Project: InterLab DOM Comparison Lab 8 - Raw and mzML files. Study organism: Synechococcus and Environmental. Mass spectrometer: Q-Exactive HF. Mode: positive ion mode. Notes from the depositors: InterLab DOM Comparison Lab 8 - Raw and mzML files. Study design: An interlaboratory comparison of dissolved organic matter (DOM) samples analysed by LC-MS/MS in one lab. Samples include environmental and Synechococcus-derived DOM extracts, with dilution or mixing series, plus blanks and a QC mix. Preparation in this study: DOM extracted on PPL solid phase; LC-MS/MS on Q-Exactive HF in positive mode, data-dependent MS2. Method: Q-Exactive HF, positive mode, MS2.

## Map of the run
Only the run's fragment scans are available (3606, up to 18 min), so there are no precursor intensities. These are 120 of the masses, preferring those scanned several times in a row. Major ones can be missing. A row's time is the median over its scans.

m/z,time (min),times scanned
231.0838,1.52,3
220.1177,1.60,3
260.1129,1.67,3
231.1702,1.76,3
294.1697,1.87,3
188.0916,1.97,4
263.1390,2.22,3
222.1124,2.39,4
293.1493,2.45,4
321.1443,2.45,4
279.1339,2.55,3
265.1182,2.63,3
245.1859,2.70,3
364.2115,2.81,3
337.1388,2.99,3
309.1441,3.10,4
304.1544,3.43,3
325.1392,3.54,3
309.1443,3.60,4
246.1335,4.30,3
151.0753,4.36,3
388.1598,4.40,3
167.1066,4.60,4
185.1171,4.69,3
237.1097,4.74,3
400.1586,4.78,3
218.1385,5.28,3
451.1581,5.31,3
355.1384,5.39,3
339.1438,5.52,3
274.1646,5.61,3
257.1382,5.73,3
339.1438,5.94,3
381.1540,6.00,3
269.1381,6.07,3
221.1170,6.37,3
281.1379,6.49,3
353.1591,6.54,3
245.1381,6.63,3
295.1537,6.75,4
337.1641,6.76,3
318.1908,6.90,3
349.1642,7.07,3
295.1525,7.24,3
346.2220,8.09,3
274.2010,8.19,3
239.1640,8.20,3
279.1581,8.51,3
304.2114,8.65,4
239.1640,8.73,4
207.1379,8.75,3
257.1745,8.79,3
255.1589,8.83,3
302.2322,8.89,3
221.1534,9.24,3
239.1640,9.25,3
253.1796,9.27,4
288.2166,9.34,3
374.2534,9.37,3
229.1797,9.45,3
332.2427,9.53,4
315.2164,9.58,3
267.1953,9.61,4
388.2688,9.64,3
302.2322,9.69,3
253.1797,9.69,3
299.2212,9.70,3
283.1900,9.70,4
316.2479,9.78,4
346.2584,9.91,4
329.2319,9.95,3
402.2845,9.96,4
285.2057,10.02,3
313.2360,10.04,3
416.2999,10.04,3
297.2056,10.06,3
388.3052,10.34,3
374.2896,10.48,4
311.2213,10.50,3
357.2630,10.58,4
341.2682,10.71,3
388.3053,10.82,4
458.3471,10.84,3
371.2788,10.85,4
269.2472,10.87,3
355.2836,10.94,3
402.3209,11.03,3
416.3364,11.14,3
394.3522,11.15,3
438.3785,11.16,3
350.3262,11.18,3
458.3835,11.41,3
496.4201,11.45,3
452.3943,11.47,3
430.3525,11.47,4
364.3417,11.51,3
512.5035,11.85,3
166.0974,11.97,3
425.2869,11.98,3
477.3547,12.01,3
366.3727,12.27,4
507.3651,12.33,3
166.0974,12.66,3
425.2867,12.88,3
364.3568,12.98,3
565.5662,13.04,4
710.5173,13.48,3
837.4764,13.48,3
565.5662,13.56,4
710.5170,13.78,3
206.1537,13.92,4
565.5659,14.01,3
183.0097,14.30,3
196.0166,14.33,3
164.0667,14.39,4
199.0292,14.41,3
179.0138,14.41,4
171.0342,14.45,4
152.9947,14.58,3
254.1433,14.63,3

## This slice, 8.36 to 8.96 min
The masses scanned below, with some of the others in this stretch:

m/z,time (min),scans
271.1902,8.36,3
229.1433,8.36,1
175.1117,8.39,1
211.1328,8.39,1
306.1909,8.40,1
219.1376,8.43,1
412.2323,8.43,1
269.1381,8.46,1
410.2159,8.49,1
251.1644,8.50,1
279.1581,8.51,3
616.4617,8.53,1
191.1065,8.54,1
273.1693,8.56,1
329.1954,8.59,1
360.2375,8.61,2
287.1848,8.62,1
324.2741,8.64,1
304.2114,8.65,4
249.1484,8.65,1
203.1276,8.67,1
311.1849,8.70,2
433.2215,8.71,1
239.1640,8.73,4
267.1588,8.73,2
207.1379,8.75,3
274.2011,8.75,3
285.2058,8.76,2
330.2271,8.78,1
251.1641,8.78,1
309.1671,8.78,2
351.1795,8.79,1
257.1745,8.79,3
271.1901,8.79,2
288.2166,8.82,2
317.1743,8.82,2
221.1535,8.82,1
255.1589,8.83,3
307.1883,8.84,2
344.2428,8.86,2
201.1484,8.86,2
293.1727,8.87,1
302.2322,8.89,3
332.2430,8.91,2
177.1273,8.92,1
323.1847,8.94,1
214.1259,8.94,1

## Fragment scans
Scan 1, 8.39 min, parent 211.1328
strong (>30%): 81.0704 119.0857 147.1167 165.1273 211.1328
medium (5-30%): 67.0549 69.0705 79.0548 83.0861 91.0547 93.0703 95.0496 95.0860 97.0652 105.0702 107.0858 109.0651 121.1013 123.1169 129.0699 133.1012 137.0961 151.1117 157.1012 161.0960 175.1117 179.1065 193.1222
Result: A weak lead: FA 12:2;O2, C12H20O4, [M+H-H2O]+. Confidence 0.58.
Fragment ions: 67.0549 C5H7+; 69.0705 C5H9+; 79.0548 C6H7+; 81.0704 C6H9+; 83.0861 C6H11+; 91.0547 C7H7+; 93.0703 C7H9+; 95.0496 C6H7O+; 95.0860 C7H11+; 97.0652 C6H9O+; 105.0702 C8H9+; 107.0858 C8H11+; 109.0651 C7H9O+; 119.0857 C9H11+ loss of C3H8O3; 121.1013 C9H13+ loss of C3H6O3; 123.1169 C9H15+ loss of C3H4O3; 129.0699 C10H9+; 133.1012 C10H13+ loss of C2H6O3; 137.0961 C9H13O+ loss of C3H6O2; 147.1167 C11H15+ loss of CH2O2 + H2O; 151.1117 C10H15O+ loss of C2H4O2; 157.1012 C12H13+ loss of 3 H2O; 161.0960 C11H13O+; 165.1273 C11H17O+ loss of CH2O2; 175.1117 C12H15O+ loss of 2 H2O; 179.1065 C11H15O2+ loss of CH4O; 193.1222 C12H17O2+ loss of H2O; 211.1328 C12H19O3+ (precursor)

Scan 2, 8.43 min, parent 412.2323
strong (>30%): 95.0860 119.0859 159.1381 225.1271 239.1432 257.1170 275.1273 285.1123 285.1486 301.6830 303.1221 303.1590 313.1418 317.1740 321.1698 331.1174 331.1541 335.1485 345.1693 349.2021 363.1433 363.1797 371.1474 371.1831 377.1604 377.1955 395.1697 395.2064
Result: Composition C21H34NO7+; not identified further.

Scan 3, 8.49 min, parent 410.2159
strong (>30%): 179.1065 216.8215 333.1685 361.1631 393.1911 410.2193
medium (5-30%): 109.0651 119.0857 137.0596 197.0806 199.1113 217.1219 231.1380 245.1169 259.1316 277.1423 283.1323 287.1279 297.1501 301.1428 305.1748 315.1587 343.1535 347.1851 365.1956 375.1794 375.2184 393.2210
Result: C21H32NO7+; most likely C21H28O7 as [M+NH4]+. No structure assigned. Confidence 0.94.
Fragment ions: 109.0651 C7H9O+; 119.0857 C9H11+; 137.0596 C8H9O2+; 179.1065 C11H15O2+; 197.0806 C10H13O4+; 199.1113 C14H15O+; 217.1219 C14H17O2+; 231.1380 C15H19O2+; 245.1169 C15H17O3+; 305.1748 C18H25O4+; 347.1851 C20H27O5+ loss of CH5NO2; 365.1956 C20H29O6+ loss of CH3NO; 393.1911 C21H29O7+ loss of NH3; 410.2193 C21H32NO7+ (precursor)

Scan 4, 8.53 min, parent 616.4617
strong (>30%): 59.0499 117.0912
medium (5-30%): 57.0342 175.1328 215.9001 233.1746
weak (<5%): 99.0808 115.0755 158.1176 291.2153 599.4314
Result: Likely PPG (10), CC(O)COC(C)COC(C)COC(C)COC(C)COC(C)COC(C)COC(C)COC(C)COC(C)CO (C30H62O11, [M+NH4]+). Confidence 0.80. Class: Organooxygen compounds.
Candidates for C30H62O11 [M+NH4]+, with the chance of each: PPG (10), CC(O)COC(C)COC(C)COC(C)COC(C)COC(C)COC(C)COC(C)COC(C)COC(C)CO, p=0.80; CC(O)COC(C)COC(C)COC(C)COC(C)COCC(C)OCC(C)OCC(C)OCC(C)OCC(C)O, p=0.06; not listed, p=0.14
Fragment ions: 57.0342 C3H5O+; 59.0499 C3H7O+; 115.0755 C6H11O2+; 117.0912 C6H13O2+; 175.1328 C9H19O3+; 233.1746 C12H25O4+

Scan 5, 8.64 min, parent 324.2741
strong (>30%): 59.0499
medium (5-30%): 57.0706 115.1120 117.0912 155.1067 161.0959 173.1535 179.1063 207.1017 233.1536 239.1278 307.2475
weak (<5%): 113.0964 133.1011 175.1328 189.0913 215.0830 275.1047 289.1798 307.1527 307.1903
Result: C16H38NO5+; most likely C16H34O5 as [M+NH4]+. No structure assigned. Confidence 0.94.
Fragment ions: 57.0706 C4H9+; 59.0499 C3H7O+; 115.1120 C7H15O+; 117.0912 C6H13O2+; 155.1067 C9H15O2+; 173.1535 C10H21O2+

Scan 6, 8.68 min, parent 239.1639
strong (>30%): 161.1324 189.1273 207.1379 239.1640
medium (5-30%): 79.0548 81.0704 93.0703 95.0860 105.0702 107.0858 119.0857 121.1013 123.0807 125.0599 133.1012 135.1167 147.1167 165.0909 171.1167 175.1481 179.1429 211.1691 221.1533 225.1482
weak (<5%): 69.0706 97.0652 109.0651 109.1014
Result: Level 3: related to the [M+H]+ ion of Methyl jasmonate, CCC=CCC1C(=O)CCC1CC(=O)OC, with +CH2 (+14.0157 Da). 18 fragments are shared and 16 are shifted. So [M+H]+ of C14H22O3. Suggests one more CH2 (methylated form or homolog). The link is tentative.
Fragment ions: 69.0706 C5H9+; 79.0548 C6H7+; 81.0704 C6H9+; 93.0703 C7H9+; 95.0860 C7H11+; 97.0652 C6H9O+; 105.0702 C8H9+; 107.0858 C8H11+; 109.0651 C7H9O+; 109.1014 C8H13+; 119.0857 C9H11+; 121.1013 C9H13+; 123.0807 C8H11O+; 133.1012 C10H13+; 135.1167 C10H15+; 147.1167 C11H15+ loss of C3H8O3; 161.1324 C12H17+ loss of C2H6O3; 165.0909 C10H13O2+ loss of C4H10O; 175.1481 C13H19+ loss of CH2O2 + H2O; 179.1429 C12H19O+ loss of C2H4O2; 189.1273 C13H17O+; 207.1379 C13H19O2+ loss of CH4O; 221.1533 C14H21O2+ loss of H2O; 225.1482 C13H21O3+ loss of CH2; 239.1640 C14H23O3+ (precursor)

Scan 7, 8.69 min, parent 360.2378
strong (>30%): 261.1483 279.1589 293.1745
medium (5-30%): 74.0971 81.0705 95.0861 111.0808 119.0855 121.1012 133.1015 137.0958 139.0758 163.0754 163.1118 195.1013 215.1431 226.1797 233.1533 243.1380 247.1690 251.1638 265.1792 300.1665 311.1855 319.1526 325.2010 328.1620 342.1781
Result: C18H34NO6+; most likely C18H30O6 as [M+NH4]+. No structure assigned. Confidence 0.95.
Fragment ions: 81.0705 C6H9+; 95.0861 C7H11+; 111.0808 C7H11O+; 119.0855 C9H11+; 121.1012 C9H13+; 133.1015 C10H13+; 137.0958 C9H13O+; 139.0758 C8H11O2+; 163.0754 C10H11O2+; 163.1118 C11H15O+; 195.1013 C11H15O3+; 215.1431 C15H19O+; 226.1797 C13H24NO2+; 233.1533 C15H21O2+; 243.1380 C16H19O2+; 247.1690 C16H23O2+; 251.1638 C15H23O3+; 261.1483 C16H21O3+; 279.1589 C16H23O4+; 293.1745 C17H25O4+; 311.1855 C17H27O5+; 325.2010 C18H29O5+ loss of H2O + NH3

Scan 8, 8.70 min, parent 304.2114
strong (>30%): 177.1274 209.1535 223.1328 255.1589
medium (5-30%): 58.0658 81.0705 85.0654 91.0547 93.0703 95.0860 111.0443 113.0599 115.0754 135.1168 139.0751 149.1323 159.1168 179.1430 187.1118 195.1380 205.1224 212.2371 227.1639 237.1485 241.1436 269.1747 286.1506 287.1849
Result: Composition C15H30NO5+; not identified further. Confidence 1.00.
Fragment ions: 81.0705 C6H9+; 85.0654 C5H9O+; 91.0547 C7H7+; 93.0703 C7H9+; 95.0860 C7H11+; 111.0443 C6H7O2+; 113.0599 C6H9O2+; 115.0754 C6H11O2+; 135.1168 C10H15+; 139.0751 C8H11O2+; 149.1323 C11H17+; 159.1168 C12H15+; 177.1274 C12H17O+; 179.1430 C12H19O+; 187.1118 C13H15O+; 195.1380 C12H19O2+; 205.1224 C13H17O2+; 209.1535 C13H21O2+; 223.1328 C13H19O3+; 227.1639 C13H23O3+ loss of C2H7NO2; 237.1485 C14H21O3+; 241.1436 C13H21O4+; 255.1589 C14H23O4+; 269.1747 C15H25O4+ loss of H2O + NH3; 287.1849 C15H27O5+ loss of NH3

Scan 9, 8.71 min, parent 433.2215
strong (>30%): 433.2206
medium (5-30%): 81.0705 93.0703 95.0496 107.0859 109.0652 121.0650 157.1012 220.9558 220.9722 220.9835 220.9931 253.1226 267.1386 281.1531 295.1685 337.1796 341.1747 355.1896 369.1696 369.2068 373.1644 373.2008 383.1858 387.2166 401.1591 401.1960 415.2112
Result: Composition C24H33O7+; not identified further. Confidence 0.97.
Candidates for C24H32O7 [M+H]+, with the chance of each: Chrolactomycin, C=C1C(=O)C2(OC)C(=O)OC34CC(C)C(C(=O)O)=CC3CCCC(C)CC(C)C1OC24, p=0.26; Eplerenone hydroxy acid, COC(=O)C1CC2=CC(=O)CCC2(C)C23OC2CC2(C)C(CCC2(O)CCC(=O)O)C13, p=0.21; not listed, p=0.53
Fragment ions: 81.0705 C6H9+; 93.0703 C7H9+; 95.0496 C6H7O+; 107.0859 C8H11+; 109.0652 C7H9O+; 121.0650 C8H9O+; 157.1012 C12H13+; 253.1226 C17H17O2+; 267.1386 C18H19O2+; 337.1796 C22H25O3+; 341.1747 C21H25O4+ loss of C3H8O3; 369.1696 C22H25O5+; 369.2068 C23H29O4+ loss of CH2O2 + H2O; 373.1644 C21H25O6+ loss of C3H8O; 373.2008 C22H29O5+ loss of C2H4O2; 383.1858 C23H27O5+; 387.2166 C23H31O5+ loss of CH2O2; 401.1960 C23H29O6+ loss of CH4O; 415.2112 C24H31O6+ loss of H2O; 433.2206 C24H33O7+ (precursor)

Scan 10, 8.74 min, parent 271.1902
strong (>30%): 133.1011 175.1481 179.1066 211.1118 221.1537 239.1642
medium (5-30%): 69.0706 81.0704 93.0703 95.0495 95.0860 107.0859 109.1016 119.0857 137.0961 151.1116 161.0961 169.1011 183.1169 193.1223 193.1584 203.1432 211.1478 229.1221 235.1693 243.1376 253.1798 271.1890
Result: C15H27O4+; most likely C15H26O4 as [M+H]+. No structure assigned. Confidence 0.85.
Fragment ions: 69.0706 C5H9+; 81.0704 C6H9+; 93.0703 C7H9+; 95.0495 C6H7O+; 95.0860 C7H11+; 107.0859 C8H11+; 109.1016 C8H13+; 119.0857 C9H11+; 133.1011 C10H13+; 137.0961 C9H13O+; 151.1116 C10H15O+; 169.1011 C13H13+; 175.1481 C13H19+; 183.1169 C14H15+; 193.1223 C12H17O2+; 193.1584 C13H21O+ loss of C2H6O3; 203.1432 C14H19O+; 221.1537 C14H21O2+; 235.1693 C15H23O2+ loss of 2 H2O; 239.1642 C14H23O3+ loss of CH4O; 253.1798 C15H25O3+ loss of H2O; 271.1890 C15H27O4+ (precursor)

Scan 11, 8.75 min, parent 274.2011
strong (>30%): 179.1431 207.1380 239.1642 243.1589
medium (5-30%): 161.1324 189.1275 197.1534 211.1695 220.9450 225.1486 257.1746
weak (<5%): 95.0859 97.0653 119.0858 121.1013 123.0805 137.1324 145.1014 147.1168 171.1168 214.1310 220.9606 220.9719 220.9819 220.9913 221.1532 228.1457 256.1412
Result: Composition C14H28NO4+; not identified further. Confidence 1.00.
Fragment ions: 95.0859 C7H11+; 147.1168 C11H15+; 161.1324 C12H17+; 179.1431 C12H19O+; 189.1275 C13H17O+; 197.1534 C12H21O2+ loss of C2H7NO2; 207.1380 C13H19O2+; 211.1695 C13H23O2+ loss of CH5NO2; 225.1486 C13H21O3+; 239.1642 C14H23O3+ loss of H2O + NH3; 243.1589 C13H23O4+ loss of CH5N; 257.1746 C14H25O4+ loss of NH3

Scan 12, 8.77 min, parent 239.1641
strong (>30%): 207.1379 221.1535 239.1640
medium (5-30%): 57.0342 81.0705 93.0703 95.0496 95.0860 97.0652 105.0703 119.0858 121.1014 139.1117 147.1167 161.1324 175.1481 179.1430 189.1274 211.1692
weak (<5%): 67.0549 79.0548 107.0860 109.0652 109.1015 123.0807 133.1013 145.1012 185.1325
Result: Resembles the [M+H]+ spectrum of Methyl jasmonate (CCC=CCC1C(=O)CCC1CC(=O)OC, m/z 225.1485); the precursor differs by +CH2. (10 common, 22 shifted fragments) Formula C14H22O3, [M+H]+. The scaffold is a hypothesis.
Fragment ions: 57.0342 C3H5O+; 67.0549 C5H7+; 79.0548 C6H7+; 81.0705 C6H9+; 93.0703 C7H9+; 95.0496 C6H7O+; 95.0860 C7H11+; 97.0652 C6H9O+; 105.0703 C8H9+; 107.0860 C8H11+; 109.0652 C7H9O+; 109.1015 C8H13+; 119.0858 C9H11+; 121.1014 C9H13+; 123.0807 C8H11O+; 133.1013 C10H13+; 145.1012 C11H13+; 147.1167 C11H15+ loss of C3H8O3; 161.1324 C12H17+ loss of C2H6O3; 175.1481 C13H19+ loss of CH2O2 + H2O; 179.1430 C12H19O+ loss of C2H4O2; 189.1274 C13H17O+; 207.1379 C13H19O2+ loss of CH4O; 221.1535 C14H21O2+ loss of H2O; 239.1640 C14H23O3+ (precursor)

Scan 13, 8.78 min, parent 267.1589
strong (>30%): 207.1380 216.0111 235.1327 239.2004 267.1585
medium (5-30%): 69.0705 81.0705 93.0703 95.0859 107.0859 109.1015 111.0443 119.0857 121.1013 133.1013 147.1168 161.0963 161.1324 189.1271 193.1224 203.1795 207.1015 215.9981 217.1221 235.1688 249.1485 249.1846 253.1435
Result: Composition C15H23O4+; not identified further. Confidence 0.99.
Fragment ions: 69.0705 C5H9+; 81.0705 C6H9+; 93.0703 C7H9+; 95.0859 C7H11+; 107.0859 C8H11+; 109.1015 C8H13+; 111.0443 C6H7O2+; 119.0857 C9H11+; 121.1013 C9H13+; 133.1013 C10H13+; 147.1168 C11H15+; 161.0963 C11H13O+; 161.1324 C12H17+; 189.1271 C13H17O+ loss of C2H6O3; 193.1224 C12H17O2+ loss of C3H6O2; 207.1015 C12H15O3+ loss of C3H8O; 207.1380 C13H19O2+ loss of C2H4O2; 217.1221 C14H17O2+; 235.1327 C14H19O3+ loss of CH4O; 249.1485 C15H21O3+ loss of H2O; 253.1435 C14H21O4+ loss of CH2; 267.1585 C15H23O4+ (precursor)

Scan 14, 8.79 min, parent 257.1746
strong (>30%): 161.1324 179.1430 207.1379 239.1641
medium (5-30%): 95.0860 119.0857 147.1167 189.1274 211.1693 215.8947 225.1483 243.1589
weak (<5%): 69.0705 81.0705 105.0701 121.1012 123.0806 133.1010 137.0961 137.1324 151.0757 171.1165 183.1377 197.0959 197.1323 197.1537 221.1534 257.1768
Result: Composition C14H25O4+; not identified further. Confidence 1.00.
Fragment ions: 81.0705 C6H9+; 95.0860 C7H11+; 105.0701 C8H9+; 119.0857 C9H11+; 121.1012 C9H13+; 133.1010 C10H13+; 147.1167 C11H15+; 161.1324 C12H17+; 171.1165 C13H15+; 179.1430 C12H19O+ loss of C2H6O3; 189.1274 C13H17O+; 207.1379 C13H19O2+; 211.1693 C13H23O2+ loss of CH2O2; 225.1483 C13H21O3+ loss of CH4O; 239.1641 C14H23O3+ loss of H2O; 243.1589 C13H23O4+ loss of CH2; 257.1768 C14H25O4+ (precursor)

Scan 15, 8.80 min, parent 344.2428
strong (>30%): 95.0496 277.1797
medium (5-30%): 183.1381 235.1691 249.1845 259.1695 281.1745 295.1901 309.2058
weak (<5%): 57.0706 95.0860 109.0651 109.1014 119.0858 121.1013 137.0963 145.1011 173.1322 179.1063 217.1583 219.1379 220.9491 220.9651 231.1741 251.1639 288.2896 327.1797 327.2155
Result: C18H34NO5+; most likely C18H30O5 as [M+NH4]+. No structure assigned. Confidence 0.95.
Fragment ions: 95.0496 C6H7O+; 183.1381 C11H19O2+; 235.1691 C15H23O2+; 249.1845 C16H25O2+; 251.1639 C15H23O3+; 259.1695 C17H23O2+; 277.1797 C17H25O3+; 281.1745 C16H25O4+; 295.1901 C17H27O4+; 309.2058 C18H29O4+ loss of H2O + NH3

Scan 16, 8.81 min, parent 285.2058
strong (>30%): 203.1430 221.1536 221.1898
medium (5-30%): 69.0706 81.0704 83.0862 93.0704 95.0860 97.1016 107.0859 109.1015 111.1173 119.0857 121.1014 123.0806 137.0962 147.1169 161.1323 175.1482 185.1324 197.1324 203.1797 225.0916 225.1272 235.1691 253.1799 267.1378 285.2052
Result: C16H29O4+; most likely C16H28O4 as [M+H]+. No structure assigned. Confidence 0.79.
Candidates for C16H28O4 [M+H]+, with the chance of each: dimethyl tetradec-2-enedioate, COC(=O)C=CCCCCCCCCCCC(=O)OC, p=0.08; not listed, p=0.92
Fragment ions: 69.0706 C5H9+; 81.0704 C6H9+; 83.0862 C6H11+; 93.0704 C7H9+; 95.0860 C7H11+; 97.1016 C7H13+; 107.0859 C8H11+; 109.1015 C8H13+; 111.1173 C8H15+; 119.0857 C9H11+; 121.1014 C9H13+; 123.0806 C8H11O+; 137.0962 C9H13O+; 147.1169 C11H15+; 175.1482 C13H19+; 185.1324 C14H17+; 197.1324 C15H17+; 203.1430 C14H19O+; 203.1797 C15H23+; 221.1536 C14H21O2+; 221.1898 C15H25O+ loss of CH2O2 + H2O; 235.1691 C15H23O2+; 253.1799 C15H25O3+ loss of CH4O; 285.2052 C16H29O4+ (precursor)

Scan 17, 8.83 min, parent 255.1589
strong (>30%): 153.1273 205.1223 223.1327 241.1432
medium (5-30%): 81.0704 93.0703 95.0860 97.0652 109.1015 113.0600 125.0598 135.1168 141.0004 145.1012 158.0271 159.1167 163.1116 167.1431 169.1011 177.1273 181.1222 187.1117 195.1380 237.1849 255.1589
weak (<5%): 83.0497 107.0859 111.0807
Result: Composition C14H23O4+; not identified further. Confidence 1.00.
Fragment ions: 81.0704 C6H9+; 83.0497 C5H7O+; 93.0703 C7H9+; 95.0860 C7H11+; 97.0652 C6H9O+; 107.0859 C8H11+; 109.1015 C8H13+; 111.0807 C7H11O+; 113.0600 C6H9O2+; 125.0598 C7H9O2+; 135.1168 C10H15+; 145.1012 C11H13+; 153.1273 C10H17O+; 159.1167 C12H15+; 163.1116 C11H15O+ loss of C3H8O3; 167.1431 C11H19O+ loss of C3H4O3; 169.1011 C13H13+; 177.1273 C12H17O+ loss of C2H6O3; 181.1222 C11H17O2+ loss of C3H6O2; 187.1117 C13H15O+; 195.1380 C12H19O2+ loss of C2H4O2; 205.1223 C13H17O2+; 223.1327 C13H19O3+ loss of CH4O; 241.1432 C13H21O4+ loss of CH2; 255.1589 C14H23O4+ (precursor)

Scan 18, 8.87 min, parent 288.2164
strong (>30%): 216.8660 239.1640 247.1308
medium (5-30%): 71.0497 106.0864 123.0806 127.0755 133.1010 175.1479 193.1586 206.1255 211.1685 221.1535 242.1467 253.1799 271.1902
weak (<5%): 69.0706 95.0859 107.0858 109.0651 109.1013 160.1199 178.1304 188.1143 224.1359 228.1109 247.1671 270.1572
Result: Appears at about the same time as scan 10, and the two masses fit one molecule, C15H26O4, as [M+H]+ there and [M+NH4]+ here. That would make the ion C15H30NO4+.
Fragment ions: 71.0497 C4H7O+; 123.0806 C8H11O+; 127.0755 C7H11O2+; 133.1010 C10H13+; 175.1479 C13H19+; 193.1586 C13H21O+; 221.1535 C14H21O2+; 239.1640 C14H23O3+; 253.1799 C15H25O3+ loss of H2O + NH3; 271.1902 C15H27O4+ loss of NH3

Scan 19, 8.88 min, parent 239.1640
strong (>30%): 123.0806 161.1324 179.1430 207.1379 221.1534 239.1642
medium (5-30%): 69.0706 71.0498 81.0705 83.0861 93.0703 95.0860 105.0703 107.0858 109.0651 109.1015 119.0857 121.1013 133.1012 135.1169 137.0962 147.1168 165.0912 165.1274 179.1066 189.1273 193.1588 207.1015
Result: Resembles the [M+H]+ spectrum of Methyl jasmonate (CCC=CCC1C(=O)CCC1CC(=O)OC, m/z 225.1485); the precursor differs by +CH2. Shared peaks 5, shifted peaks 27. That gives C14H22O3 ([M+H]+). Probably one more CH2 (methylated form or homolog); the site is not known. Treat the relationship as a lead only.
Fragment ions: 69.0706 C5H9+; 71.0498 C4H7O+; 81.0705 C6H9+; 83.0861 C6H11+; 93.0703 C7H9+; 95.0860 C7H11+; 105.0703 C8H9+; 107.0858 C8H11+; 109.0651 C7H9O+; 109.1015 C8H13+; 119.0857 C9H11+; 121.1013 C9H13+; 123.0806 C8H11O+; 133.1012 C10H13+; 135.1169 C10H15+; 137.0962 C9H13O+; 147.1168 C11H15+ loss of C3H8O3; 161.1324 C12H17+ loss of C2H6O3; 165.0912 C10H13O2+ loss of C4H10O; 165.1274 C11H17O+ loss of C3H6O2; 179.1066 C11H15O2+ loss of C3H8O; 179.1430 C12H19O+ loss of C2H4O2; 189.1273 C13H17O+; 207.1379 C13H19O2+ loss of CH4O; 221.1534 C14H21O2+ loss of H2O; 239.1642 C14H23O3+ (precursor)

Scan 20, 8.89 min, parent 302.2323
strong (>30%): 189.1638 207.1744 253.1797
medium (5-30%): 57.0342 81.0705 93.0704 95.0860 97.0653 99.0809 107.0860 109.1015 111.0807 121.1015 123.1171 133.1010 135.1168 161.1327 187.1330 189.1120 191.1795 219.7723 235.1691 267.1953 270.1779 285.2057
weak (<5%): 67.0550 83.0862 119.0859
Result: Composition C16H32NO4+; not identified further. Confidence 1.00.
Fragment ions: 57.0342 C3H5O+; 67.0550 C5H7+; 81.0705 C6H9+; 83.0862 C6H11+; 93.0704 C7H9+; 95.0860 C7H11+; 97.0653 C6H9O+; 99.0809 C6H11O+; 107.0860 C8H11+; 109.1015 C8H13+; 111.0807 C7H11O+; 119.0859 C9H11+; 121.1015 C9H13+; 123.1171 C9H15+; 133.1010 C10H13+; 135.1168 C10H15+; 161.1327 C12H17+; 187.1330 C10H19O3+; 189.1120 C9H17O4+; 189.1638 C14H21+; 191.1795 C14H23+; 207.1744 C14H23O+; 235.1691 C15H23O2+; 253.1797 C15H25O3+; 267.1953 C16H27O3+ loss of H2O + NH3; 285.2057 C16H29O4+ loss of NH3

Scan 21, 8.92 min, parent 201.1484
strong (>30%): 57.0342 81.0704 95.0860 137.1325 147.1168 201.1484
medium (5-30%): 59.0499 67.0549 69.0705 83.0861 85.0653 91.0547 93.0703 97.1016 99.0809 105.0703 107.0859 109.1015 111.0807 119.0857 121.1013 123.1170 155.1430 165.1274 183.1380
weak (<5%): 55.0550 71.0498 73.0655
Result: C11H21O3+; most likely C11H20O3 as [M+H]+. No structure assigned. Confidence 0.99.
Candidates for C11H20O3 [M+H]+, with the chance of each: 8-propionyl caprylic acid, CCC(=O)CCCCCCCC(=O)O, p=0.18; not listed, p=0.82
Fragment ions: 57.0342 C3H5O+; 59.0499 C3H7O+; 67.0549 C5H7+; 69.0705 C5H9+; 73.0655 C4H9O+; 81.0704 C6H9+; 83.0861 C6H11+; 85.0653 C5H9O+; 91.0547 C7H7+; 93.0703 C7H9+; 95.0860 C7H11+; 97.1016 C7H13+; 99.0809 C6H11O+; 105.0703 C8H9+; 107.0859 C8H11+; 109.1015 C8H13+ loss of C3H8O3; 111.0807 C7H11O+ loss of C4H10O2; 119.0857 C9H11+; 121.1013 C9H13+; 123.1170 C9H15+ loss of C2H6O3; 137.1325 C10H17+ loss of CH2O2 + H2O; 147.1168 C11H15+ loss of 3 H2O; 155.1430 C10H19O+ loss of CH2O2; 165.1274 C11H17O+ loss of 2 H2O; 183.1380 C11H19O2+ loss of H2O; 201.1484 C11H21O3+ (precursor)

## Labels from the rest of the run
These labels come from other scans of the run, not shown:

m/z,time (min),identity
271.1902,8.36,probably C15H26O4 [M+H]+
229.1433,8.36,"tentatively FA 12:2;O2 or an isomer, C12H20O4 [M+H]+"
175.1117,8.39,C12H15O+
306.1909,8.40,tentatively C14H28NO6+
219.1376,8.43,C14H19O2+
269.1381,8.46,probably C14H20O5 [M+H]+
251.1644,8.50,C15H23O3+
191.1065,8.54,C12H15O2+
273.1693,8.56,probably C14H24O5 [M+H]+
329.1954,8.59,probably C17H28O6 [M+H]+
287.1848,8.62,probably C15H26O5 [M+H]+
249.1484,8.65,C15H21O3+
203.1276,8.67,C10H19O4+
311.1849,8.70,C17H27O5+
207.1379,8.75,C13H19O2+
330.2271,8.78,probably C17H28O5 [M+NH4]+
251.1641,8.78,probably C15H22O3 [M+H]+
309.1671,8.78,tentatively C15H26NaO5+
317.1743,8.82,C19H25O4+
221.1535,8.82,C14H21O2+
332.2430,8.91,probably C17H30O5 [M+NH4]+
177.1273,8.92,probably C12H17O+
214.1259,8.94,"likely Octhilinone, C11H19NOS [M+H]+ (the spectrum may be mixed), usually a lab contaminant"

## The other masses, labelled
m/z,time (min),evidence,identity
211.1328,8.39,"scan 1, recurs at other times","tentatively FA 12:2;O2, C12H20O4 [M+H-H2O]+ (perhaps background, or a peak's tail)"
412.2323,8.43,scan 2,probably C21H34NO7+
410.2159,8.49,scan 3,probably C21H28O7 [M+NH4]+
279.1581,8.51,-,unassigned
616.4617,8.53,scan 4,"likely PPG (10), C30H62O11 [M+NH4]+, usually a lab contaminant"
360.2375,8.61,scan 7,probably C18H30O6 [M+NH4]+
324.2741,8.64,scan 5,probably C16H34O5 [M+NH4]+
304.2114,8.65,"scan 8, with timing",probably [M+NH4]+ of the molecule that gives 287.1848 (C15H26O5)
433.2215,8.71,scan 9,C24H33O7+
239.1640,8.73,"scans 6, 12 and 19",probably C14H22O3 [M+H]+
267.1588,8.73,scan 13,C15H23O4+
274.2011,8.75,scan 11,C14H28NO4+
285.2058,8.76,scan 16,probably C16H28O4 [M+H]+
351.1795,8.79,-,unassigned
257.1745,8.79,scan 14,C14H25O4+
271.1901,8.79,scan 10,probably C15H26O4 [M+H]+
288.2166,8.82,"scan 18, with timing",probably [M+NH4]+ of the molecule that gives 271.1901 (C15H26O4)
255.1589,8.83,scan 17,C14H23O4+
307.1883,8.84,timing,probably [M+Na]+ of the molecule that gives 285.2058 (C16H28O4)
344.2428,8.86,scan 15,probably C18H30O5 [M+NH4]+
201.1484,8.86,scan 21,probably C11H20O3 [M+H]+
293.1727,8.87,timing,probably [M+Na]+ of the molecule that gives 271.1901 (C15H26O4)
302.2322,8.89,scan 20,C16H32NO4+
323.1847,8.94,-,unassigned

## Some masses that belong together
- At 8.62 min, 2 masses probably come from one molecule, C15H26O5: 287.1848 [M+H]+ and 304.2114 [M+NH4]+.
- At 8.76 min, 2 masses probably come from one molecule, C16H28O4: 285.2058 [M+H]+ and 307.1883 [M+Na]+.
- At 8.79 min, 3 masses probably come from one molecule, C15H26O4: 271.1901 [M+H]+, 293.1727 [M+Na]+ and 288.2166 [M+NH4]+.